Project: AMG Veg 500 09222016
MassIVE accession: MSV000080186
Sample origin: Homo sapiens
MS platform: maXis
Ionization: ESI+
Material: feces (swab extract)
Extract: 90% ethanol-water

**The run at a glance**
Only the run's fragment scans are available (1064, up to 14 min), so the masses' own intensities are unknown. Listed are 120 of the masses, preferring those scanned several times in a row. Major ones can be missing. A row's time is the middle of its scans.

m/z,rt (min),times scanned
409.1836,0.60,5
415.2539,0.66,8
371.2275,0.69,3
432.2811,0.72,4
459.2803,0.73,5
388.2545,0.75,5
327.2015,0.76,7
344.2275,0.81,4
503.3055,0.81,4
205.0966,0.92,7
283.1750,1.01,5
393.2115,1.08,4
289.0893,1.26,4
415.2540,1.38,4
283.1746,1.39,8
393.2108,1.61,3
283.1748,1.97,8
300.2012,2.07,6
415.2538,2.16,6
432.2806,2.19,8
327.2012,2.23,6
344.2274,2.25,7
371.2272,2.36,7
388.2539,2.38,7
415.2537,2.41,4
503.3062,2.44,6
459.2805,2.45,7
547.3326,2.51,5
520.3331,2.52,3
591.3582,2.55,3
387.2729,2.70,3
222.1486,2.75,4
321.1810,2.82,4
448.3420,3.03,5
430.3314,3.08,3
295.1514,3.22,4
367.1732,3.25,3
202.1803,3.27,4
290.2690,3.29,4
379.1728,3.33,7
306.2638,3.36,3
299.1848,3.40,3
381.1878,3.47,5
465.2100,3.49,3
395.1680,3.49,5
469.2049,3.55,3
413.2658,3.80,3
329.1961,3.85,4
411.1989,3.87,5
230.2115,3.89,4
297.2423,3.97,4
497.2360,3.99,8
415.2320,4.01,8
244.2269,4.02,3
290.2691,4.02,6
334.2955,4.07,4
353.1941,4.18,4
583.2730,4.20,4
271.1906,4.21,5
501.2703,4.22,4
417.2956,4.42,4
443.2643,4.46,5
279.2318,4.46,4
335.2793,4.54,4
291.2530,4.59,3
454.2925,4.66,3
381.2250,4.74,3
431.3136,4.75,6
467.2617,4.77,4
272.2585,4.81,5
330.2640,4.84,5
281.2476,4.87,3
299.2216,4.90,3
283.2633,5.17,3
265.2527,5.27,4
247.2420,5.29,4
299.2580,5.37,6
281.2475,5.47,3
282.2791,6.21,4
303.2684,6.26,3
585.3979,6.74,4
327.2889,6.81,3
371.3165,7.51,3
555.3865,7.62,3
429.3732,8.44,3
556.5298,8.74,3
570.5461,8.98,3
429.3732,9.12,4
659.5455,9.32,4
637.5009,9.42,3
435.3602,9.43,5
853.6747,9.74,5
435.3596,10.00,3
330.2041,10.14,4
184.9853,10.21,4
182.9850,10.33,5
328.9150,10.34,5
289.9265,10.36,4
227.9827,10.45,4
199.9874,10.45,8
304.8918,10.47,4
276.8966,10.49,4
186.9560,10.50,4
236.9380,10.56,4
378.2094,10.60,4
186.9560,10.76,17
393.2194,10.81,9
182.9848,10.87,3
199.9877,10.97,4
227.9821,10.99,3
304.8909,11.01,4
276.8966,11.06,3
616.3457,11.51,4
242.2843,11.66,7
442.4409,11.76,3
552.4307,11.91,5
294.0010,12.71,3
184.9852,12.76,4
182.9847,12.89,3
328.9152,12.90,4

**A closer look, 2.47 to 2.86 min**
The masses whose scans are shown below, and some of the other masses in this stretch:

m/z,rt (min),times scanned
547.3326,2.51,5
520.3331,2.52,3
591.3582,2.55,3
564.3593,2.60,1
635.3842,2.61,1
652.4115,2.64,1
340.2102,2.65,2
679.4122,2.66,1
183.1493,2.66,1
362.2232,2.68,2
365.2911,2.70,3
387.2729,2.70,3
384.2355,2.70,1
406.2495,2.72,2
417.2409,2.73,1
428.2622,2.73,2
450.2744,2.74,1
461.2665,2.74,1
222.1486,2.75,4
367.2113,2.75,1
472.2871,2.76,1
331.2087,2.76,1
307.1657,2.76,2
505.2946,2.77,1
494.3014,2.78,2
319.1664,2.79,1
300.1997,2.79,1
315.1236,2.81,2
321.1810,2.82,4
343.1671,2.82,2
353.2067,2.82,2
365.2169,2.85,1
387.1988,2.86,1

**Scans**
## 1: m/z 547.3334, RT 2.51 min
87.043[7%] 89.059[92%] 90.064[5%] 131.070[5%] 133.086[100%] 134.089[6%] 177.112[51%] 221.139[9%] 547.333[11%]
[M+H]+ of C24H50O13, probably dodecaethylene glycol, OCCOCCOCCOCCOCCOCCOCCOCCOCCOCCOCCOCCO. Estimated probability 0.71. Class: Organooxygen compounds.
Candidates for C24H50O13 [M+H]+, with the chance of each: dodecaethylene glycol, OCCOCCOCCOCCOCCOCCOCCOCCOCCOCCOCCOCCO 0.71; not listed 0.29
Assigned peaks: m/z 547.333 C24H51O13+ precursor; m/z 177.112 C8H17O4+ (*CCOCCOCCOCCO); m/z 133.086 C6H13O3+ (*CCOCCOCCO); m/z 131.070 C6H11O3+; m/z 89.059 C4H9O2+ (*CCOCCO); m/z 87.043 C4H7O2+

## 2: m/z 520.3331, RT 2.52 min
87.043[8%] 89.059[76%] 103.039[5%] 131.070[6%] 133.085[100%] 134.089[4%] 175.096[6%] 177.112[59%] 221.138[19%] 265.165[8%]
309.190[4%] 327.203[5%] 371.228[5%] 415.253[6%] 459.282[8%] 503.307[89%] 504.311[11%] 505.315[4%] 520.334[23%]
[M+NH4]+ of C22H46O12, probably undecaethylene glycol, OCCOCCOCCOCCOCCOCCOCCOCCOCCOCCOCCO. Estimated probability 0.85. Class: Organooxygen compounds.
Candidates for C22H46O12 [M+NH4]+, with the chance of each: undecaethylene glycol, OCCOCCOCCOCCOCCOCCOCCOCCOCCOCCOCCO 0.85; not listed 0.15
Assigned peaks: m/z 520.334 C22H50NO12+ precursor; m/z 415.253 C18H39O10+ (*OCCOCCOCCOCCOCCOCCOCCOCCOCCO); m/z 265.165 C12H25O6+ (*CCOCCOCCOCCOCCOCCO); m/z 221.138 C10H21O5+ (*CCOCCOCCOCCOCCO); m/z 177.112 C8H17O4+ (*CCOCCOCCOCCO); m/z 175.096 C8H15O4+; m/z 133.085 C6H13O3+ (*CCOCCOCCO); m/z 131.070 C6H11O3+; m/z 103.039 C4H7O3+; m/z 89.059 C4H9O2+ (*CCOCCO); m/z 87.043 C4H7O2+

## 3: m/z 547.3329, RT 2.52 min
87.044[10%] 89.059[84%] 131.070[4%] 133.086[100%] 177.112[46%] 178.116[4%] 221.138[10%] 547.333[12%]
[M+H]+ of C24H50O13, probably dodecaethylene glycol, OCCOCCOCCOCCOCCOCCOCCOCCOCCOCCOCCOCCO. Estimated probability 0.71. Class: Organooxygen compounds.
Candidates for C24H50O13 [M+H]+, with the chance of each: dodecaethylene glycol, OCCOCCOCCOCCOCCOCCOCCOCCOCCOCCOCCOCCO 0.71; not listed 0.29
Assigned peaks: m/z 547.333 C24H51O13+ precursor; m/z 221.138 C10H21O5+ (*CCOCCOCCOCCOCCO); m/z 177.112 C8H17O4+ (*CCOCCOCCOCCO); m/z 133.086 C6H13O3+ (*CCOCCOCCO); m/z 131.070 C6H11O3+; m/z 89.059 C4H9O2+ (*CCOCCO); m/z 87.044 C4H7O2+

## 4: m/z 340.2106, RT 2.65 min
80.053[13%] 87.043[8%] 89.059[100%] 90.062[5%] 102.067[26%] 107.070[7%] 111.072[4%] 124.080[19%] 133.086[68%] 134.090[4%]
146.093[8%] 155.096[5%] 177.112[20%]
Tentative formulas, best first: C18H30NO5+ 0.30. By mass alone: 133.086 C6H13O3+, 107.070 C4H11O3+, 89.059 C4H9O2+, 87.043 C4H7O2+. Commonly read as 133.086 (polyethylene glycol unit), 89.059 (polyethylene glycol unit), though other structures fit.

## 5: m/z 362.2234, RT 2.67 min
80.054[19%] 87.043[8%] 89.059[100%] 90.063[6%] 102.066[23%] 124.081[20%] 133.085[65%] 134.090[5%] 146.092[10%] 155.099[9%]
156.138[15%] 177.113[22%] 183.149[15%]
By mass alone: 156.138 C9H18NO+, 133.085 C6H13O3+, 89.059 C4H9O2+. Commonly read as 133.085 (polyethylene glycol unit), 89.059 (polyethylene glycol unit), though other structures fit.

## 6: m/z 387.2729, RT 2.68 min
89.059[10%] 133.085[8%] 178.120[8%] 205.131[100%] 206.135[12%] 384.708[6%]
Ion formula C20H36N4NaO2+; adduct and structure open. A better scan would help confirm this. Estimated probability 0.95.
Assigned peaks: m/z 205.131 C10H18N2NaO+ loss of C10H18N2O; m/z 178.120 C9H17NNaO+

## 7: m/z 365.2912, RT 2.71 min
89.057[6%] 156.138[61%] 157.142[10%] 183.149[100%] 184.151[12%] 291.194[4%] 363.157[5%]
Tentative composition C20H37N4O2+. This ion alone may not settle the call. Estimated probability 0.58.
Assigned peaks: m/z 183.149 C10H19N2O+ loss of C10H18N2O; m/z 156.138 C9H18NO+

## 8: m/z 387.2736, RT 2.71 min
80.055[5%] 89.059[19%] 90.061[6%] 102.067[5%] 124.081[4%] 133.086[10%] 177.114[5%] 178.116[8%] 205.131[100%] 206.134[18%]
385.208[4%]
Tentative composition C20H36N4NaO2+. A better scan would help confirm this. Estimated probability 0.84.
Assigned peaks: m/z 205.131 C10H18N2NaO+ loss of C10H18N2O

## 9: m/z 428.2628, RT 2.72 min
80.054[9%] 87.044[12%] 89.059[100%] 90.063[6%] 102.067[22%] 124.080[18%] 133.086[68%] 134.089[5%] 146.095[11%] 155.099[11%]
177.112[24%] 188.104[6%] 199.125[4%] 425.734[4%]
Tentative composition C22H38NO7+. A better scan would help confirm this. Estimated probability 0.64.
Assigned peaks: m/z 177.112 C8H17O4+; m/z 133.086 C6H13O3+; m/z 89.059 C4H9O2+; m/z 87.044 C4H7O2+

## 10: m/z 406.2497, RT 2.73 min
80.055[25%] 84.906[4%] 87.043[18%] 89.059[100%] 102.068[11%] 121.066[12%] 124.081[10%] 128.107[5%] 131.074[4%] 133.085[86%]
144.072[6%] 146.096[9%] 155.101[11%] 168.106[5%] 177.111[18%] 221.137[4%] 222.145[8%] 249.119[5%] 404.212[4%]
By mass alone: 146.096 C10H12N+, 89.059 C4H9O2+, 87.043 C4H7O2+. Commonly read as 89.059 (polyethylene glycol unit), though other structures fit.

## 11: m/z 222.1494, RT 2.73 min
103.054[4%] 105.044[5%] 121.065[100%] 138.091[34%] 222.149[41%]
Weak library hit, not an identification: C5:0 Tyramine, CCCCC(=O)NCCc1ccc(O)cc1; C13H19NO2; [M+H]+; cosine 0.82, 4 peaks. Tentative formulas, best first: C13H20NO2+ 0.40. By mass alone: 138.091 C8H12NO+, 121.065 C8H9O+.

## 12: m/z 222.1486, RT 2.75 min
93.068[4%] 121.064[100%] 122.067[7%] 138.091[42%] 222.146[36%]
Tentative composition C13H20NO2+. This spectrum alone may not be enough to confirm it. Estimated probability 0.76.
Assigned peaks: m/z 222.146 C13H20NO2+ precursor; m/z 138.091 C8H12NO+ loss of C5H8O; m/z 121.064 C8H9O+ loss of C5H11NO

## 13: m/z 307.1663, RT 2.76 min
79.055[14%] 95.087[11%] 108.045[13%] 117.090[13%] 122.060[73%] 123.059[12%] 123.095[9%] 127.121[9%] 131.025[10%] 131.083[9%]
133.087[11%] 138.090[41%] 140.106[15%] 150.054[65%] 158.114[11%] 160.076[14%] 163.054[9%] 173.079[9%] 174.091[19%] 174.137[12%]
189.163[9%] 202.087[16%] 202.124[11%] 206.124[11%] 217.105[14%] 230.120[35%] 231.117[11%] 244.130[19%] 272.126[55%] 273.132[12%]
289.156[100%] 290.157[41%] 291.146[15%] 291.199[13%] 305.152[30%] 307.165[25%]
Tentative composition C16H23N2O4+. This spectrum alone may not be enough to confirm it.

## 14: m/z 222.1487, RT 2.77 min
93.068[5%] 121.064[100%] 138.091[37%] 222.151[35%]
Tentative composition C13H20NO2+. This spectrum alone may not be enough to confirm it. Estimated probability 0.80.
Assigned peaks: m/z 138.091 C8H12NO+ loss of C5H8O; m/z 121.064 C8H9O+ loss of C5H11NO

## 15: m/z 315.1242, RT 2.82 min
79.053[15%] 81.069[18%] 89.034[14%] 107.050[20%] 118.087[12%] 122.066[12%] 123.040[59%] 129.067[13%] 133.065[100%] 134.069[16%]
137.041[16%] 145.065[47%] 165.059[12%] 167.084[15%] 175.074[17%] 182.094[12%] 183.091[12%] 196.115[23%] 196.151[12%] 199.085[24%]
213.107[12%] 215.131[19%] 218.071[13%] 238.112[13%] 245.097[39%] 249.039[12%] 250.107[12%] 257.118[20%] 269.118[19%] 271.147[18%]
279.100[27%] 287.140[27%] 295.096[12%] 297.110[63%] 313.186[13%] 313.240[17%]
Ion formula C18H19O5+; adduct and structure open. A better scan would help confirm this.

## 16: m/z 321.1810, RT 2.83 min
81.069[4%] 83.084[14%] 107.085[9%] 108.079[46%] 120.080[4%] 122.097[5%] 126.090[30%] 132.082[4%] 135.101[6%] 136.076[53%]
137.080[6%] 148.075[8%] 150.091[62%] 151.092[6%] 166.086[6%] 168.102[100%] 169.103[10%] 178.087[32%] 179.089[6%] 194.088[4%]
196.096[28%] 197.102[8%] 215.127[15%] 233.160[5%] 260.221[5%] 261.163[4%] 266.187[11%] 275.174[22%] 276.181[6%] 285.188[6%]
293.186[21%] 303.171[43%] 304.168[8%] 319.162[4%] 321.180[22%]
Likely formula C17H24N2O4 ([M+H]+, ion C17H25N2O4+). Estimated probability 0.89.
Assigned peaks: m/z 321.180 C17H25N2O4+ precursor; m/z 293.186 C16H25N2O3+ loss of CO; m/z 275.174 C16H23N2O2+ loss of CH2O2; m/z 215.127 C11H19O4+ loss of C6H6N2; m/z 196.096 C10H14NO3+ loss of C7H11NO; m/z 168.102 C9H14NO2+ loss of C8H11NO2; m/z 166.086 C9H12NO2+ loss of C8H13NO2; m/z 150.091 C9H12NO+ loss of C8H13NO3; m/z 148.075 C9H10NO+ loss of C8H15NO3; m/z 136.076 C8H10NO+ loss of C9H15NO3; m/z 135.101 C6H15O3+ loss of C11H10N2O; m/z 126.090 C7H12NO+ loss of C10H13NO3; m/z 120.080 C8H10N+; m/z 107.085 C8H11+; m/z 81.069 C6H9+

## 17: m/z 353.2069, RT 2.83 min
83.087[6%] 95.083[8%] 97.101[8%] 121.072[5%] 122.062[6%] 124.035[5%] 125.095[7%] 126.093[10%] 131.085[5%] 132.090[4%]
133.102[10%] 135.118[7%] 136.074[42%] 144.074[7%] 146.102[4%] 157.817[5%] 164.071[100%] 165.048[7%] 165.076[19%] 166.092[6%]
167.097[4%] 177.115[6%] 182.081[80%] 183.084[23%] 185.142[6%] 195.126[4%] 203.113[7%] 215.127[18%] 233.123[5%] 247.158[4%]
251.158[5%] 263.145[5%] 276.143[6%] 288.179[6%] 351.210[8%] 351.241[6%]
Tentative composition C18H29N2O5+. A better scan would help confirm this.

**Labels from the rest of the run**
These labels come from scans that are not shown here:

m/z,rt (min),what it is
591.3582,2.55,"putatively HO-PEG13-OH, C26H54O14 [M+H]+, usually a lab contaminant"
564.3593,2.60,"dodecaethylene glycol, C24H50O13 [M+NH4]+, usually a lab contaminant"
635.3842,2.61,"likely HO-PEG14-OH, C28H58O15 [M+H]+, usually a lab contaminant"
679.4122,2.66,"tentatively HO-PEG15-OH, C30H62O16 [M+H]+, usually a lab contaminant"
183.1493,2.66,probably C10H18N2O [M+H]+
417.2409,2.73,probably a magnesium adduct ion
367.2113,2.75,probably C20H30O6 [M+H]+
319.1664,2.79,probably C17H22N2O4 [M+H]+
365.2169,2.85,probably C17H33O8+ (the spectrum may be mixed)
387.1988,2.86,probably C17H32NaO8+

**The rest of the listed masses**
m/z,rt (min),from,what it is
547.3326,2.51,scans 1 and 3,"likely dodecaethylene glycol, C24H50O13 [M+H]+, usually a lab contaminant"
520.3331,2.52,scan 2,"likely undecaethylene glycol, C22H46O12 [M+NH4]+, usually a lab contaminant"
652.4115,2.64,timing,"probably [M+NH4]+ of the molecule that gives 635.3842 (likely HO-PEG14-OH), usually a lab contaminant"
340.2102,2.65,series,"probably an ethoxylated polymer, in a series with steps of C2H4O"
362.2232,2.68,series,"probably an ethoxylated polymer, in a series with steps of C2H4O"
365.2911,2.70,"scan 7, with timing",probably [2M+H]+ of the molecule that gives 183.1493 (C10H18N2O)
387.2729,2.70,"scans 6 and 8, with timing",probably [2M+Na]+ of the molecule that gives 183.1493 (C10H18N2O)
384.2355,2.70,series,"probably an ethoxylated polymer, in a series with steps of C2H4O"
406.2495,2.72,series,"probably an ethoxylated polymer, in a series with steps of C2H4O"
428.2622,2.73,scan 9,"tentatively C22H38NO7+, in a PEG-type series, so probably a contaminant"
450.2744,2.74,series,"probably an ethoxylated polymer, in a series with steps of C2H4O"
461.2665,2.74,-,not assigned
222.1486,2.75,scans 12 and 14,tentatively C13H20NO2+
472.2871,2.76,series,"probably an ethoxylated polymer, in a series with steps of C2H4O"
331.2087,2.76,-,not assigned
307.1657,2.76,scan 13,tentatively C16H23N2O4+
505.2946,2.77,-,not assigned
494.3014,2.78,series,"probably an ethoxylated polymer, in a series with steps of C2H4O"
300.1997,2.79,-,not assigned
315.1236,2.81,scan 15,probably C18H19O5+
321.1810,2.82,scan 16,probably C17H24N2O4 [M+H]+
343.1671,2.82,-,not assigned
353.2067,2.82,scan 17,tentatively C18H29N2O5+

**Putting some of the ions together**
- At 2.61 min, 2 masses probably come from one molecule, likely HO-PEG14-OH (C28H58O15), usually a lab contaminant: 635.3842 [M+H]+ and 652.4115 [M+NH4]+.
- At 2.66 min, 3 masses probably come from one molecule, C10H18N2O: 183.1493 [M+H]+, 365.2911 [2M+H]+ and 387.2729 [2M+Na]+.